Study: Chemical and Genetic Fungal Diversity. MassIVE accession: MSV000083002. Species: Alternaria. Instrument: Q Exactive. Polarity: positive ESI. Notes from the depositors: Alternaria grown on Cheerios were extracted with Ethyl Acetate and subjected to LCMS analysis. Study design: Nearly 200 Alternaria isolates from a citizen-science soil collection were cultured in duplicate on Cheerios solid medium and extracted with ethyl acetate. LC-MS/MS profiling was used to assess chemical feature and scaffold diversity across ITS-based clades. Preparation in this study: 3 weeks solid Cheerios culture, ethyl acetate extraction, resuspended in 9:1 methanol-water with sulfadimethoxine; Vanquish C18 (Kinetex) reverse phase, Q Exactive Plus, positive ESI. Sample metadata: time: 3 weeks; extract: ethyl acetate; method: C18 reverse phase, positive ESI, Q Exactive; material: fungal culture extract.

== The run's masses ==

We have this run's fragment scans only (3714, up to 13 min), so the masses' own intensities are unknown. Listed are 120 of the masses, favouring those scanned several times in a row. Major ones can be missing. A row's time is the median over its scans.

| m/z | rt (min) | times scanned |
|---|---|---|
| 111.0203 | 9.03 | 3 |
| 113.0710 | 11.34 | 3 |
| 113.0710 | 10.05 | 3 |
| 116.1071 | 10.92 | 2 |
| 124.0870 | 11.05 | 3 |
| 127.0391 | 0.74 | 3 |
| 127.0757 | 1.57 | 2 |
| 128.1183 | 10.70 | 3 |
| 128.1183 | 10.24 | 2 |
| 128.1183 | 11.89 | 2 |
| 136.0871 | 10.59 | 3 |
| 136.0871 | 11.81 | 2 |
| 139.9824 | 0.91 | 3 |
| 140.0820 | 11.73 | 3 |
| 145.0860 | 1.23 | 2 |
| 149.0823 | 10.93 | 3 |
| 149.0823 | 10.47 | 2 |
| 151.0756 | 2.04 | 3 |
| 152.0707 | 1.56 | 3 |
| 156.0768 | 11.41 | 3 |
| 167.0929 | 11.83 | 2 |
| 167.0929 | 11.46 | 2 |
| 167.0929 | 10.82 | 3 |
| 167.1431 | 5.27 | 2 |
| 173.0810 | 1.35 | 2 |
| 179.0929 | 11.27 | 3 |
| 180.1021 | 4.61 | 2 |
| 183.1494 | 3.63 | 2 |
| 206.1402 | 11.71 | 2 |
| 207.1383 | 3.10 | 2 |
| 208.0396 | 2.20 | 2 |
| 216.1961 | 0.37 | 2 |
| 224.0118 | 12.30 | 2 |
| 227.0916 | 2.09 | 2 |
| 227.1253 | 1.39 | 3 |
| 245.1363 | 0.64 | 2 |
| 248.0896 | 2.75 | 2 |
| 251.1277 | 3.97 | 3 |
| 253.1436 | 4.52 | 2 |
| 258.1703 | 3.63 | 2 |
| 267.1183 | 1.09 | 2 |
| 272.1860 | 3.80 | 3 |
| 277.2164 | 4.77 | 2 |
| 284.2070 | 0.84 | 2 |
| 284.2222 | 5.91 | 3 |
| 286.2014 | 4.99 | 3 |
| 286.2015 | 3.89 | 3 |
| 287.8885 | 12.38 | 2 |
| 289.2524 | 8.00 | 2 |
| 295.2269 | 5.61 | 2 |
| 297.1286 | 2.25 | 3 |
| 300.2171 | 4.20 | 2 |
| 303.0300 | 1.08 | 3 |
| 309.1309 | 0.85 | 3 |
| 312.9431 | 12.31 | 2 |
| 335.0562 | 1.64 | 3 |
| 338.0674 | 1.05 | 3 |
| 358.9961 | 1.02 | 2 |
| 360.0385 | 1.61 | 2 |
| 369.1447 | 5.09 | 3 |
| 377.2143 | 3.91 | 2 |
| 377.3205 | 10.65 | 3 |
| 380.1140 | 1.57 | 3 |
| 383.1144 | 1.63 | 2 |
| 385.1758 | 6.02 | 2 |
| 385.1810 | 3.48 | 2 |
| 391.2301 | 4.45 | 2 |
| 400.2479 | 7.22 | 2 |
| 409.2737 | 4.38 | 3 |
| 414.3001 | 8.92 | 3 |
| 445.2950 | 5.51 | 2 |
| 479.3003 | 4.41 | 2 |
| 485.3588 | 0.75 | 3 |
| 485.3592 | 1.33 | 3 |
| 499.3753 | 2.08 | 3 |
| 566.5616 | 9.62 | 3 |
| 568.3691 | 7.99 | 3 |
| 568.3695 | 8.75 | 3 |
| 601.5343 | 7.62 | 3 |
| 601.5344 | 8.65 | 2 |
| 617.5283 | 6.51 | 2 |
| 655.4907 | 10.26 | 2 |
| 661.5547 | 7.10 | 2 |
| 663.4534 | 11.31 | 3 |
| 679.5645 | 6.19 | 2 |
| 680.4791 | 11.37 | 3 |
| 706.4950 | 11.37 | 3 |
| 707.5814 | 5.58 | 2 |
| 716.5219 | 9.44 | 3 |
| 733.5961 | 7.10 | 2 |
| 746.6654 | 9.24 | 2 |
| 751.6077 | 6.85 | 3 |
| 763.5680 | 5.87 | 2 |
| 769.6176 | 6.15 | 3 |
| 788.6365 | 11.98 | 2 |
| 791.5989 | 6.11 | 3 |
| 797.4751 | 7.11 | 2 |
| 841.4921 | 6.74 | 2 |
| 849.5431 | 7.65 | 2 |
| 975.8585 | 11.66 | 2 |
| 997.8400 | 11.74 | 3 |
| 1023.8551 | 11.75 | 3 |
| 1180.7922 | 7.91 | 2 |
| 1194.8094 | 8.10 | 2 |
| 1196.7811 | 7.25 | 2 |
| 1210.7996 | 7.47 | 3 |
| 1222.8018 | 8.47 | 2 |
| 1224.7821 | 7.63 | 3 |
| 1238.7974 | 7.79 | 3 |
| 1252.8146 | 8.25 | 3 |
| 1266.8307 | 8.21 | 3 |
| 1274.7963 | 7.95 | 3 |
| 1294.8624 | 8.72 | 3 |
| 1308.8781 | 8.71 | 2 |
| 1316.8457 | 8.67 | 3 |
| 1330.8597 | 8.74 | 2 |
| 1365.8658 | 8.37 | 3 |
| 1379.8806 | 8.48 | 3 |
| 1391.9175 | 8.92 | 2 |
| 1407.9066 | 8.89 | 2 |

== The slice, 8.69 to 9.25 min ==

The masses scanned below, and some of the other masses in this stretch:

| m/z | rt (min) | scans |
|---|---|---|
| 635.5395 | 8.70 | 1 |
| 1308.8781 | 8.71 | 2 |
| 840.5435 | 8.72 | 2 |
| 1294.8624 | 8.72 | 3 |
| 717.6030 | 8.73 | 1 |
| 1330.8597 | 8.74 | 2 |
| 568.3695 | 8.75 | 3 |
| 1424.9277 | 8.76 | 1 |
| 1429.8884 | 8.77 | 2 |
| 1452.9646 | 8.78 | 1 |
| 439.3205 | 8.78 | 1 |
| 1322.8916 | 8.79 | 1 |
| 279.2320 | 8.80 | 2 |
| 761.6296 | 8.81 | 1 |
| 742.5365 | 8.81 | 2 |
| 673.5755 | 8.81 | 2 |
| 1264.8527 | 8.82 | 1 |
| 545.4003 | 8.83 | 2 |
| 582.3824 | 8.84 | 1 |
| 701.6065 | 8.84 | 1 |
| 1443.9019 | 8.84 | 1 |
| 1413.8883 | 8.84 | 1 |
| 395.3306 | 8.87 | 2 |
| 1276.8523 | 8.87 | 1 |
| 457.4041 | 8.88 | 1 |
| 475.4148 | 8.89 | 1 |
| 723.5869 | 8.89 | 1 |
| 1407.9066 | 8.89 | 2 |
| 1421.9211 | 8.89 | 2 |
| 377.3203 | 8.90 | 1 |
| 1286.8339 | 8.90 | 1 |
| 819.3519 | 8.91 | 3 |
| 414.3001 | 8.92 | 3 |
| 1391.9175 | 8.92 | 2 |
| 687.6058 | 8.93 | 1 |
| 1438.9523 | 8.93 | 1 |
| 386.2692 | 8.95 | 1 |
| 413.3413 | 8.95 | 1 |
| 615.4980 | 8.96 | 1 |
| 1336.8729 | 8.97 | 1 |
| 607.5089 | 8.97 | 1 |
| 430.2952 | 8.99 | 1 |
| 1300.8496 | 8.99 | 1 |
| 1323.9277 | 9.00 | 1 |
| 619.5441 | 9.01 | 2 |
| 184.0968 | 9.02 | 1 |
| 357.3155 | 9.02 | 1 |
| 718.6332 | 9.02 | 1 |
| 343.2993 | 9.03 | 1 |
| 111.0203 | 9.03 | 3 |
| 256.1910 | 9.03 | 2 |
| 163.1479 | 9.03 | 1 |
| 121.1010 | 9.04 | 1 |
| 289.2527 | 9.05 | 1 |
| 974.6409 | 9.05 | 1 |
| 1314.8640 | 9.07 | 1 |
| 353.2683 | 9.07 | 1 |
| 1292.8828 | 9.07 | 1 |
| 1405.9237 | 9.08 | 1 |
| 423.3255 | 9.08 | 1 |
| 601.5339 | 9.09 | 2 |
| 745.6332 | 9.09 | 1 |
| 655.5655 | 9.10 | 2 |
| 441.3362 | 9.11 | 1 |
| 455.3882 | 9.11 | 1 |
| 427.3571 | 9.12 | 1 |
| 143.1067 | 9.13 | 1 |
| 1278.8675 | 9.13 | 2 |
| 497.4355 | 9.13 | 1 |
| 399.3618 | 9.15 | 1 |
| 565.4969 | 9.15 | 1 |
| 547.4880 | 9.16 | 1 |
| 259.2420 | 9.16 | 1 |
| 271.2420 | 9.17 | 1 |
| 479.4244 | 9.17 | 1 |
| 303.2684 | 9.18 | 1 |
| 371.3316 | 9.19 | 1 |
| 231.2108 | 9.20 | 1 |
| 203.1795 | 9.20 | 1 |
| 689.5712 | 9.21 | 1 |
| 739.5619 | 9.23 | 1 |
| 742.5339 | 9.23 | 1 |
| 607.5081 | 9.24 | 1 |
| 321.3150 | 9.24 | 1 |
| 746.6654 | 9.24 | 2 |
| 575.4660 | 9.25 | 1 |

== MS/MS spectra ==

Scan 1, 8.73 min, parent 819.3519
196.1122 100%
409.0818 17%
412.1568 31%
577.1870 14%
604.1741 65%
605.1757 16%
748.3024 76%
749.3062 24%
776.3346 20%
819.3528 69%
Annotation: Unassigned.

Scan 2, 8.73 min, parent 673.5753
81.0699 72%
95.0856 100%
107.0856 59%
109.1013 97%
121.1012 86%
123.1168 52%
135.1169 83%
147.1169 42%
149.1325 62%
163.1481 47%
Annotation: Ranked ion formulas (unconfirmed): C43H77O5+ 0.60. Top candidate: [M+H]+ of C43H76O5. Under C43H77O5+: fragments: 163.1481 C12H19+, 149.1325 C11H17+, 109.1013 C8H13+, 107.0856 C8H11+, 95.0856 C7H11+, 81.0699 C6H9+.

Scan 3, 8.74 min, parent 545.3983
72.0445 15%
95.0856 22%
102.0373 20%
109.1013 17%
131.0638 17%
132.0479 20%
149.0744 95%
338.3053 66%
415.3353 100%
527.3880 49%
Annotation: Ion C29H57N2O5S+, likely [M+H]+ of C29H56N2O5S; structure open.
Structure candidates for C29H56N2O5S [M+H]+, most likely first:
21% CCCCCCCCCCCCCCCCCC(=O)SCCNC(=O)CCNC(=O)C(O)C(C)(C)CO (in silico)
79% none of these
Assigned peaks:
m/z 72.0445 C3H6NO+
m/z 95.0856 C7H11+
m/z 102.0373 C4H8NS+
m/z 109.1013 C8H13+
m/z 131.0638 C5H11N2S+
m/z 132.0479 C5H10NOS+
m/z 149.0744 C5H13N2OS+
m/z 338.3053 C21H40NO2+
m/z 415.3353 C23H47N2O2S+
m/z 527.3880 C29H55N2O4S+ (H2O lost)

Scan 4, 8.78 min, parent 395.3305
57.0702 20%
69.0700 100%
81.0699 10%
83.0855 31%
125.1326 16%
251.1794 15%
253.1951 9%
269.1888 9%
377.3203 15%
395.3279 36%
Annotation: Ion C28H43O+, likely [M+H]+ of C28H42O; structure open.
Structure candidates, most likely first:
34% CC(C)C(C)C=CC(C)C1CC=C2C3=C(CCC21C)C1(C)CCC(O)CC1=CC3 as [M+H]+
14% Cerevisterol, CC(C)C(C)C=CC(C)C1CCC2C3=CC(O)C4(O)CC(O)CCC4(C)C3CCC21C as [M+H-2H2O]+
52% none of these
Assigned peaks:
m/z 57.0702 C4H9+
m/z 69.0700 C5H9+
m/z 81.0699 C6H9+
m/z 83.0855 C6H11+
m/z 125.1326 C9H17+
m/z 251.1794 C19H23+
m/z 253.1951 C19H25+
m/z 377.3203 C28H41+ (H2O lost)
m/z 395.3279 precursor

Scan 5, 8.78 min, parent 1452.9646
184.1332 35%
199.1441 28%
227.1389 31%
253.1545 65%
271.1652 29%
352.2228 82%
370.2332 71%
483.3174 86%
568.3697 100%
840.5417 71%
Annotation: No confident match or formula.

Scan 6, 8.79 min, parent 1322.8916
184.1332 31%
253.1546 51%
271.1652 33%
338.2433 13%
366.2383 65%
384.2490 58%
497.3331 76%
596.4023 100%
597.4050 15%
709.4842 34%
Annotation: Not annotated.

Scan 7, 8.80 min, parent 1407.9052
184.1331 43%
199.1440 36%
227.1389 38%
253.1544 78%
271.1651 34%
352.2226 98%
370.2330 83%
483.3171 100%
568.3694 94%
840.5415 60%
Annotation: No annotation.

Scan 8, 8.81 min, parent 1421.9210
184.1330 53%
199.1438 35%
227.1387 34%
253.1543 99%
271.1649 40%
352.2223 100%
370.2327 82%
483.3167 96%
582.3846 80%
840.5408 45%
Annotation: Not annotated.

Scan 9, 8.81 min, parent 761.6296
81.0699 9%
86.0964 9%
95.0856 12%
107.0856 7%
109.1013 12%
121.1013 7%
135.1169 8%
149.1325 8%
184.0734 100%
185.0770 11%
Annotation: Low-mass fragments fit 149.1325 C11H17+, 109.1013 C8H13+, 107.0856 C8H11+, 95.0856 C7H11+, 86.0964 C5H12N+, 81.0699 C6H9+.

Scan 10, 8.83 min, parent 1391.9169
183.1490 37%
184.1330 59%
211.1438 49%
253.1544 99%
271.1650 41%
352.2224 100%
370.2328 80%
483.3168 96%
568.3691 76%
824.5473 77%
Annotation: No confident match or formula.

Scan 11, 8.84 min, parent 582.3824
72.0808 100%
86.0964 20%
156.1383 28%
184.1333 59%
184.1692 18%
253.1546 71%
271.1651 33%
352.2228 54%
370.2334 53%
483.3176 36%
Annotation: Low-mass fragments fit 156.1383 C9H18NO+, 86.0964 C5H12N+, 72.0808 C4H10N+.

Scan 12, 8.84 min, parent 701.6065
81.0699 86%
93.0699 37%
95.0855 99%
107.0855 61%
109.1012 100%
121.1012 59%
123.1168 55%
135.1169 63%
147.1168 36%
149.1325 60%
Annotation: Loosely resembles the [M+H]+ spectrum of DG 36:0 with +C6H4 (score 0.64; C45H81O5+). Ranked ion formulas (unconfirmed): C45H81O5+ 0.60. Top candidate: [M+H]+ of C45H80O5. Under C45H81O5+: assigned product ions: 149.1325 C11H17+, 109.1012 C8H13+, 107.0855 C8H11+, 95.0855 C7H11+, 93.0699 C7H9+, 81.0699 C6H9+.

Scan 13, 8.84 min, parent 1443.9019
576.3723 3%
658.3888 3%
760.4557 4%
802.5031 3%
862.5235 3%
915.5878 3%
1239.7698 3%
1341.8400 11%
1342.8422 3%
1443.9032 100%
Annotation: Not annotated.

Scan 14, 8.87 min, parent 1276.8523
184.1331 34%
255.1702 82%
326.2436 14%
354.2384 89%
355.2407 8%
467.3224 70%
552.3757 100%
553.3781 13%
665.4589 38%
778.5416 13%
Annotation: No confident match or formula.

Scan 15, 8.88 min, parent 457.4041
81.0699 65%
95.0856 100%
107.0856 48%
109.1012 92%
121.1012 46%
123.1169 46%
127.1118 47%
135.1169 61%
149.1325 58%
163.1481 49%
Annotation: Composition C31H53O2+; not identified further.
Assigned peaks:
m/z 81.0699 C6H9+
m/z 95.0856 C7H11+
m/z 107.0856 C8H11+
m/z 109.1012 C8H13+
m/z 127.1118 C8H15O+
m/z 149.1325 C11H17+
m/z 163.1481 C12H19+

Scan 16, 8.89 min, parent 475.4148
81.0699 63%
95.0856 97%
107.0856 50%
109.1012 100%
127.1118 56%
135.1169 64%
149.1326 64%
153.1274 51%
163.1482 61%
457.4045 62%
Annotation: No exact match. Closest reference: a known compound, CC(=O)OC(C)(C)C1CCC(C)(C2CCC3(C)C2CCC2C4(C)CCC(O)C(C)(C)C4CCC23C)O1 ([M+H]+ 503.4095), shifted by -27.9949 (-CO). Likely C31H54O3, observed as [M+H]+. The link is tentative.
Assigned peaks:
m/z 81.0699 C6H9+
m/z 95.0856 C7H11+
m/z 107.0856 C8H11+
m/z 109.1012 C8H13+
m/z 127.1118 C8H15O+
m/z 149.1326 C11H17+
m/z 163.1482 C12H19+
m/z 457.4045 C31H53O2+ (H2O lost)

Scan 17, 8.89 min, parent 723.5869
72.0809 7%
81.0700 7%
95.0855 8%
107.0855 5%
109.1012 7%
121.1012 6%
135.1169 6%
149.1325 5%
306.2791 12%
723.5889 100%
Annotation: Ranked ion formulas (unconfirmed): C42H79N2O7+ 0.18. Low-mass fragments fit 149.1325 C11H17+, 109.1012 C8H13+, 107.0855 C8H11+, 95.0855 C7H11+, 81.0700 C6H9+, 72.0809 C4H10N+.

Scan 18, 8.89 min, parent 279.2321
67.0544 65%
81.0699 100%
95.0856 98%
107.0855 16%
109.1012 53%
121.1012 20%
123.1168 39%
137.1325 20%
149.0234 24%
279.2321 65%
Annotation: Composition C18H31O2+; not identified further.
Assigned peaks:
m/z 67.0544 C5H7+
m/z 81.0699 C6H9+
m/z 95.0856 C7H11+
m/z 107.0855 C8H11+
m/z 109.1012 C8H13+
m/z 137.1325 C10H17+
m/z 279.2321 precursor

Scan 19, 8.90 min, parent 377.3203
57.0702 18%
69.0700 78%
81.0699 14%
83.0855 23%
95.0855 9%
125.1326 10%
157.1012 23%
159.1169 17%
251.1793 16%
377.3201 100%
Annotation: Appears at about the same time as scan 4, and together they fit one molecule, C28H42O, as [M+H]+ there and [M+H-H2O]+ here. The ion is then C28H41+.
Assigned peaks:
m/z 57.0702 C4H9+
m/z 69.0700 C5H9+
m/z 81.0699 C6H9+
m/z 83.0855 C6H11+
m/z 95.0855 C7H11+
m/z 125.1326 C9H17+
m/z 157.1012 C12H13+
m/z 159.1169 C12H15+
m/z 251.1793 C19H23+
m/z 377.3201 precursor

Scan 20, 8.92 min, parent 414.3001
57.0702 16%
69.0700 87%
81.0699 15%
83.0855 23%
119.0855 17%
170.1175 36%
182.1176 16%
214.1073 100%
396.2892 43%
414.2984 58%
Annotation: Ion C26H40NO3+, likely [M+H]+ of C26H39NO3; structure open.
Structure candidates for C26H39NO3 [M+H]+, most likely first:
28% CC=C(C)C1C=CC2CC(C)CC(C)C2C1C(O)=C1C(=O)C(C(C)CC)N(C)C1=O
17% Trichobotrysin E, CC=C(C)C1C(C)=CC2CCCC(C)C2C1C(O)=C1C(=O)C(C(C)CC)N(C)C1=O
55% none of these
Assigned peaks:
m/z 57.0702 C4H9+
m/z 69.0700 C5H9+
m/z 81.0699 C6H9+
m/z 83.0855 C6H11+
m/z 119.0855 C9H11+
m/z 170.1175 C9H16NO2+
m/z 182.1176 C10H16NO2+
m/z 396.2892 C26H38NO2+ (H2O lost)
m/z 414.2984 precursor

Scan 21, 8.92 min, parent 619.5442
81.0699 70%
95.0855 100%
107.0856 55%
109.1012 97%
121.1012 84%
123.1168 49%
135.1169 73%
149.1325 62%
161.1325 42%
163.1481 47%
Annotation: Level 4: C43H71O2+.
Assigned peaks:
m/z 81.0699 C6H9+
m/z 95.0855 C7H11+
m/z 107.0856 C8H11+
m/z 109.1012 C8H13+
m/z 149.1325 C11H17+
m/z 161.1325 C12H17+
m/z 163.1481 C12H19+

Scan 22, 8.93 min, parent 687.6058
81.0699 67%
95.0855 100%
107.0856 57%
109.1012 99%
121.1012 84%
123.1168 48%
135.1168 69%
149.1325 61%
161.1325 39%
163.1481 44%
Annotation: Ranked ion formulas (unconfirmed): C48H79O2+ 0.78; C43H79N2O4+ 0.10; C46H80NaO2+ 0.08. Top candidate: [M+H]+ of C48H78O2. Under C48H79O2+: assigned ions: 163.1481 C12H19+, 161.1325 C12H17+, 149.1325 C11H17+, 109.1012 C8H13+, 107.0856 C8H11+, 95.0855 C7H11+, 81.0699 C6H9+.

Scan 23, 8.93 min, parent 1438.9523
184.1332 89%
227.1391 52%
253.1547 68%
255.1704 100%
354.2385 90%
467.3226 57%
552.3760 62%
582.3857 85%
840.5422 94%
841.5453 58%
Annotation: No confident match or formula.

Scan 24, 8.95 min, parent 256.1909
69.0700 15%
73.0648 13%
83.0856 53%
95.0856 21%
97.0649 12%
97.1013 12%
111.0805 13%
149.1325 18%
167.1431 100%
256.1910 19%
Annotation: Composition C14H26NO3+; not identified further.
Assigned peaks:
m/z 69.0700 C5H9+
m/z 73.0648 C4H9O+
m/z 83.0856 C6H11+
m/z 95.0856 C7H11+
m/z 97.0649 C6H9O+
m/z 97.1013 C7H13+
m/z 111.0805 C7H11O+
m/z 149.1325 C11H17+
m/z 167.1431 C11H19O+ (C3H7NO2 lost)
m/z 256.1910 precursor

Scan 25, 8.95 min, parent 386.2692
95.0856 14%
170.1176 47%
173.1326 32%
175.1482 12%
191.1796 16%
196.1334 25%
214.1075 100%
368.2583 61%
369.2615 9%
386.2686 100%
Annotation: Ion C24H36NO3+, likely [M+H]+ of C24H35NO3; structure open.
Assigned peaks:
m/z 95.0856 C7H11+
m/z 170.1176 C9H16NO2+
m/z 173.1326 C13H17+
m/z 175.1482 C13H19+
m/z 191.1796 C14H23+
m/z 196.1334 C11H18NO2+
m/z 368.2583 C24H34NO2+ (H2O lost)
m/z 386.2686 precursor

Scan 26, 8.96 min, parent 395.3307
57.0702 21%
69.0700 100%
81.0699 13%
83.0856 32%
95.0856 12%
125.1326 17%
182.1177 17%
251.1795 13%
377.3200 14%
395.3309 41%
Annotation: Ion C28H43O+, likely [M+H]+ of C28H42O; structure open.
Structure candidates, most likely first:
34% CC(C)C(C)C=CC(C)C1CC=C2C3=C(CCC21C)C1(C)CCC(O)CC1=CC3 as [M+H]+
14% Cerevisterol, CC(C)C(C)C=CC(C)C1CCC2C3=CC(O)C4(O)CC(O)CCC4(C)C3CCC21C as [M+H-2H2O]+
52% none of these
Assigned peaks:
m/z 57.0702 C4H9+
m/z 69.0700 C5H9+
m/z 81.0699 C6H9+
m/z 83.0856 C6H11+
m/z 95.0856 C7H11+
m/z 125.1326 C9H17+
m/z 251.1795 C19H23+
m/z 377.3200 C28H41+ (H2O lost)
m/z 395.3309 precursor

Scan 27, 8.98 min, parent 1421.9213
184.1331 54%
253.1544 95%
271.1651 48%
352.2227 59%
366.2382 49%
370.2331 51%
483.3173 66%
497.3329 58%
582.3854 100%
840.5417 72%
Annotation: No annotation.

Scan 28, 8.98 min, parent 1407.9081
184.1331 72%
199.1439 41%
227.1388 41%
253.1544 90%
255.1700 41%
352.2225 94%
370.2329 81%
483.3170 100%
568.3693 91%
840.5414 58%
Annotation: Not annotated.

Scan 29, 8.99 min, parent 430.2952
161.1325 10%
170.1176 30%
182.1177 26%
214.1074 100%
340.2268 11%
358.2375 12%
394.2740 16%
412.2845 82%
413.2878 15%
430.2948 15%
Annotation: [M+H]+ of C26H39NO4; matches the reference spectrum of CCC(C)c1c(O)c(C(=O)C2C3C(C)CC(C)CC3C=CC2C2(C)OC2C)c(O)n1C.
Assigned peaks:
m/z 161.1325 C12H17+
m/z 170.1176 C9H16NO2+ (*c1c(O)c(C(C)CC)n(C)c1O)
m/z 182.1177 C10H16NO2+
m/z 214.1074 C10H16NO4+
m/z 340.2268 C22H30NO2+ (C4H10O2 lost)
m/z 358.2375 C22H32NO3+ (*C1C=CC2CC(C)CC(C)C2C1C(=O)c1c(O)c(C(C)CC)n(C)c1O)
m/z 394.2740 C26H36NO2+ (2 H2O lost)
m/z 412.2845 C26H38NO3+ (H2O lost)
m/z 430.2948 precursor

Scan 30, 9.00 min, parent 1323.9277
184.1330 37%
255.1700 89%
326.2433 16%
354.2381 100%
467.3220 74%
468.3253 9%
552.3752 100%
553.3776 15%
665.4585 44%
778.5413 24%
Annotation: Unassigned.

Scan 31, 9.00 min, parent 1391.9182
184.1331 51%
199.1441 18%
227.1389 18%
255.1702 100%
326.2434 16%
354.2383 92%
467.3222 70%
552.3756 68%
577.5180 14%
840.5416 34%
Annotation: No confident match or formula.

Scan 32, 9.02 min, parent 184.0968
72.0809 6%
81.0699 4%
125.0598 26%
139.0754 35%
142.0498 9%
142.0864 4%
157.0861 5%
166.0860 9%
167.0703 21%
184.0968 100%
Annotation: Composition C9H14NO3+; not identified further.
Assigned peaks:
m/z 72.0809 C4H10N+
m/z 81.0699 C6H9+
m/z 125.0598 C7H9O2+ (C2H5NO lost)
m/z 139.0754 C8H11O2+ (CH3NO lost)
m/z 142.0498 C6H8NO3+ (C3H6 lost)
m/z 142.0864 C7H12NO2+ (C2H2O lost)
m/z 157.0861 C8H13O3+ (HCN lost)
m/z 166.0860 C9H12NO2+ (H2O lost)
m/z 167.0703 C9H11O3+ (NH3 lost)
m/z 184.0968 precursor

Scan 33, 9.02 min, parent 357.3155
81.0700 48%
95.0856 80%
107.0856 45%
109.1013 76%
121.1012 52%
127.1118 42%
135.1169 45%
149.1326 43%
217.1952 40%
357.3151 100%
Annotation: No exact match. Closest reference: 24(S)-hydroxycholesterol, CC(C)C(O)CCC(C)C1CCC2C3CC=C4CC(O)CCC4(C)C3CCC12C ([M+H-H2O]+ 385.3465), shifted by -28.0313 (-C2H4). That gives C25H41O+.
Assigned peaks:
m/z 81.0700 C6H9+
m/z 95.0856 C7H11+
m/z 107.0856 C8H11+
m/z 109.1013 C8H13+
m/z 127.1118 C8H15O+
m/z 149.1326 C11H17+
m/z 217.1952 C16H25+
m/z 357.3151 precursor

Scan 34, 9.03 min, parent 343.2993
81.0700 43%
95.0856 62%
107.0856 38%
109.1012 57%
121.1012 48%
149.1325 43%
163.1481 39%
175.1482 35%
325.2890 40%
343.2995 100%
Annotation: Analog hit: 24(S)-hydroxycholesterol | CC(C)C(O)CCC(C)C1CCC2C3CC=C4CC(O)CCC4(C)C3CCC12C | [M+H-H2O]+ | delta -42.0470 | -C3H6. That gives C24H39O+.
Assigned peaks:
m/z 81.0700 C6H9+
m/z 95.0856 C7H11+
m/z 107.0856 C8H11+
m/z 109.1012 C8H13+
m/z 149.1325 C11H17+
m/z 163.1481 C12H19+
m/z 175.1482 C13H19+
m/z 325.2890 C24H37+ (H2O lost)
m/z 343.2995 precursor

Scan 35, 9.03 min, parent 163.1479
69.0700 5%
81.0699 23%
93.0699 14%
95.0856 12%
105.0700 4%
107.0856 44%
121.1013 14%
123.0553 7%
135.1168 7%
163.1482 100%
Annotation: Composition C12H19+; not identified further.
Assigned peaks:
m/z 69.0700 C5H9+ (C7H10 lost)
m/z 81.0699 C6H9+ (C6H10 lost)
m/z 93.0699 C7H9+ (C5H10 lost)
m/z 95.0856 C7H11+ (C5H8 lost)
m/z 105.0700 C8H9+ (C4H10 lost)
m/z 107.0856 C8H11+ (C4H8 lost)
m/z 163.1482 precursor

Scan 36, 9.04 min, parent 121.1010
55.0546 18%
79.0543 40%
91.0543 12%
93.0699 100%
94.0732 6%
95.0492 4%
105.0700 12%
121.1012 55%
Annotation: Composition C9H13+; not identified further.
Assigned peaks:
m/z 55.0546 C4H7+ (C5H6 lost)
m/z 79.0543 C6H7+ (C3H6 lost)
m/z 91.0543 C7H7+ (C2H6 lost)
m/z 93.0699 C7H9+ (C2H4 lost)
m/z 105.0700 C8H9+ (CH4 lost)

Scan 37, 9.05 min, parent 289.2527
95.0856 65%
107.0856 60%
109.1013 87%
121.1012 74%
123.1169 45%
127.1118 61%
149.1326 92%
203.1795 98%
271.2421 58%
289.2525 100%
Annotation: Composition C20H33O+; not identified further.
Assigned peaks:
m/z 95.0856 C7H11+
m/z 107.0856 C8H11+
m/z 109.1013 C8H13+
m/z 127.1118 C8H15O+
m/z 149.1326 C11H17+
m/z 203.1795 C15H23+ (C5H10O lost)
m/z 271.2421 C20H31+ (H2O lost)
m/z 289.2525 precursor

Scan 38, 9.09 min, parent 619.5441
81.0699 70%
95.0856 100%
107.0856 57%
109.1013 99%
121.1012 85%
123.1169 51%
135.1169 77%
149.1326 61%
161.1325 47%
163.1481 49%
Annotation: Level 4: C43H71O2+.
Assigned peaks:
m/z 81.0699 C6H9+
m/z 95.0856 C7H11+
m/z 107.0856 C8H11+
m/z 109.1013 C8H13+
m/z 149.1326 C11H17+
m/z 161.1325 C12H17+
m/z 163.1481 C12H19+

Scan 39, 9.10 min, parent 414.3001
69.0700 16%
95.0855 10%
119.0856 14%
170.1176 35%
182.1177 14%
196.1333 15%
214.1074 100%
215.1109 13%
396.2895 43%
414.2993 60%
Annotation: Ion C26H40NO3+, likely [M+H]+ of C26H39NO3; structure open.
Structure candidates for C26H39NO3 [M+H]+, most likely first:
28% CC=C(C)C1C=CC2CC(C)CC(C)C2C1C(O)=C1C(=O)C(C(C)CC)N(C)C1=O
17% Trichobotrysin E, CC=C(C)C1C(C)=CC2CCCC(C)C2C1C(O)=C1C(=O)C(C(C)CC)N(C)C1=O
55% none of these
Assigned peaks:
m/z 69.0700 C5H9+
m/z 95.0855 C7H11+
m/z 119.0856 C9H11+
m/z 170.1176 C9H16NO2+
m/z 182.1177 C10H16NO2+
m/z 196.1333 C11H18NO2+
m/z 396.2895 C26H38NO2+ (H2O lost)
m/z 414.2993 precursor

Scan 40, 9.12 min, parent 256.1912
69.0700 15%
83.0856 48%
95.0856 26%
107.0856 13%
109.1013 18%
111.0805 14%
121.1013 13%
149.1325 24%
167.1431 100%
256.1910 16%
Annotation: Composition C14H26NO3+; not identified further.
Assigned peaks:
m/z 69.0700 C5H9+
m/z 83.0856 C6H11+
m/z 95.0856 C7H11+
m/z 107.0856 C8H11+
m/z 109.1013 C8H13+
m/z 111.0805 C7H11O+
m/z 149.1325 C11H17+
m/z 167.1431 C11H19O+ (C3H7NO2 lost)
m/z 256.1910 precursor

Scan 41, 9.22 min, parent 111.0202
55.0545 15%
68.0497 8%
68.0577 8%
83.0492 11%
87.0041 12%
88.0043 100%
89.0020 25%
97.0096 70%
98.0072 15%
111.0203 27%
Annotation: No confident match or formula.

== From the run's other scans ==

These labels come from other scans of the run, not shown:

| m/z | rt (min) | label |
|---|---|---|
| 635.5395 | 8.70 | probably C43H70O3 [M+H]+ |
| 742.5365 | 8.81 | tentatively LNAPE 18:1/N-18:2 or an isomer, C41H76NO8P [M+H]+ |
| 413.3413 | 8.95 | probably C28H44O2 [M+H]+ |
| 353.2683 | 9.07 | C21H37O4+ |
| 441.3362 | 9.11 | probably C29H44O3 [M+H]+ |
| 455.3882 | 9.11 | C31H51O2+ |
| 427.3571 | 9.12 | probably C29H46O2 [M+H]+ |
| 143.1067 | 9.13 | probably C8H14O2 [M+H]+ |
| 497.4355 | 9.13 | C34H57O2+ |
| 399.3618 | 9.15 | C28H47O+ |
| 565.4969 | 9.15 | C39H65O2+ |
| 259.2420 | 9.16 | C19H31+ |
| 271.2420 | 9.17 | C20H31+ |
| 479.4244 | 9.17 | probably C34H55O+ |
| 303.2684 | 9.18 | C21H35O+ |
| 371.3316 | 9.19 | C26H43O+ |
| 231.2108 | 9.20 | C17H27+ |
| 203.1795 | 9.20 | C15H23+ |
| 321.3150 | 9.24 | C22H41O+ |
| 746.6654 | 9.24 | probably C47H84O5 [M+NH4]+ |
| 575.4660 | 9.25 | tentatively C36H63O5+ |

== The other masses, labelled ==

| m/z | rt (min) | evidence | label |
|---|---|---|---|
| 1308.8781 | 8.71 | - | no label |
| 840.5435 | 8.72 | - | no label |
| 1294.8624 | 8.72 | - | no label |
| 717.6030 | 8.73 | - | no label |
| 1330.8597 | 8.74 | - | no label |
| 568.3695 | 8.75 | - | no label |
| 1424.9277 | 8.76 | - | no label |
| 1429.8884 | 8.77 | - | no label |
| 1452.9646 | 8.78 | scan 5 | no label |
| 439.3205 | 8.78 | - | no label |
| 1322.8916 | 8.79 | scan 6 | no label |
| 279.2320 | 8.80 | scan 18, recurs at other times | C18H31O2+ (perhaps background, or a peak's tail) |
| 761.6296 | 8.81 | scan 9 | no label |
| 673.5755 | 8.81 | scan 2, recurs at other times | no label (perhaps background, or a peak's tail) |
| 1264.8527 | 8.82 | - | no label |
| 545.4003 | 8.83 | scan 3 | probably C29H56N2O5S [M+H]+ |
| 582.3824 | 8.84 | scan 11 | no label |
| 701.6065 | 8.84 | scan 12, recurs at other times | no label (perhaps background, or a peak's tail) |
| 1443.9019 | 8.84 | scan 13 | no label |
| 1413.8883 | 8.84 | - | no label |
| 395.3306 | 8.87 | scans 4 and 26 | probably C28H42O [M+H]+ |
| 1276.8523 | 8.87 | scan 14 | no label |
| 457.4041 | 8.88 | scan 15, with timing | probably [M+H-H2O]+ of the molecule that gives 475.4148 (C31H54O3) |
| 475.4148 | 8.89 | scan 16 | probably C31H54O3 [M+H]+ |
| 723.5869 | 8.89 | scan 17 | no label |
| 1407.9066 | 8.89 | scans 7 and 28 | no label |
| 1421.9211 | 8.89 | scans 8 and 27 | no label |
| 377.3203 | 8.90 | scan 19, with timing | probably [M+H-H2O]+ of the molecule that gives 395.3306 (C28H42O) |
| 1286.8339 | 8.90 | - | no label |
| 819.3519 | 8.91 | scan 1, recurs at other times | no label (perhaps background, or a peak's tail) |
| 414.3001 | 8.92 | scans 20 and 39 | probably C26H39NO3 [M+H]+ |
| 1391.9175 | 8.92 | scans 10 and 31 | no label |
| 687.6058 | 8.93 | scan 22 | no label |
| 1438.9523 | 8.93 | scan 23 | no label |
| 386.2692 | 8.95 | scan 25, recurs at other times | probably C24H35NO3 [M+H]+ (perhaps background, or a peak's tail) |
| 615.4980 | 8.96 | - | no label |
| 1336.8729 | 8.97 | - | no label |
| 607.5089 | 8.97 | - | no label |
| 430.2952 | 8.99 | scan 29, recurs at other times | putatively CCC(C)c1c(O)c(C(=O)C2C3C(C)CC(C)CC3C=CC2C2(C)OC2C)c(O)n1C, C26H39NO4 [M+H]+ (perhaps background, or a peak's tail) |
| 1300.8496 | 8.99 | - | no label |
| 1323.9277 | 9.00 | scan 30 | no label |
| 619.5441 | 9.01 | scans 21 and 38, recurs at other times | C43H71O2+ (perhaps background, or a peak's tail) |
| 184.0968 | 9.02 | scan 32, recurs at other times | C9H14NO3+ (perhaps background, or a peak's tail) |
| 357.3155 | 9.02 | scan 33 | C25H41O+ |
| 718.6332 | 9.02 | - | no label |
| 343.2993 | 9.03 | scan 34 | C24H39O+ |
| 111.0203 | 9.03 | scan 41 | no label |
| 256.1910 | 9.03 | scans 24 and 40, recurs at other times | C14H26NO3+ (perhaps background, or a peak's tail) |
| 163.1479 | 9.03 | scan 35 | C12H19+ |
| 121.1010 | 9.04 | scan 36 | C9H13+ |
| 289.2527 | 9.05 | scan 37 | C20H33O+ |
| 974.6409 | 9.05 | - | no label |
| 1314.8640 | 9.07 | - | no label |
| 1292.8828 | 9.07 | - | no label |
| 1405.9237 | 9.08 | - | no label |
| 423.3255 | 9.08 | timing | probably [M+H-H2O]+ of the molecule that gives 441.3362 (C29H44O3) |
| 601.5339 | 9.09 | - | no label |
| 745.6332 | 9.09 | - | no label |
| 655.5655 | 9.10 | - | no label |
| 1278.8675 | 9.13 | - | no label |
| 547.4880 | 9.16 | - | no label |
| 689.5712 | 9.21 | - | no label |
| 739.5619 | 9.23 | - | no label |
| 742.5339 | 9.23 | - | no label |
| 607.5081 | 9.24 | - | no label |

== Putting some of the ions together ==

- At 8.87 min, 2 masses probably come from one molecule, C28H42O: 395.3306 [M+H]+ and 377.3203 [M+H-H2O]+.
- At 8.89 min, 2 masses probably come from one molecule, C31H54O3: 475.4148 [M+H]+ and 457.4041 [M+H-H2O]+.
- At 9.11 min, 2 masses probably come from one molecule, C29H44O3: 441.3362 [M+H]+ and 423.3255 [M+H-H2O]+.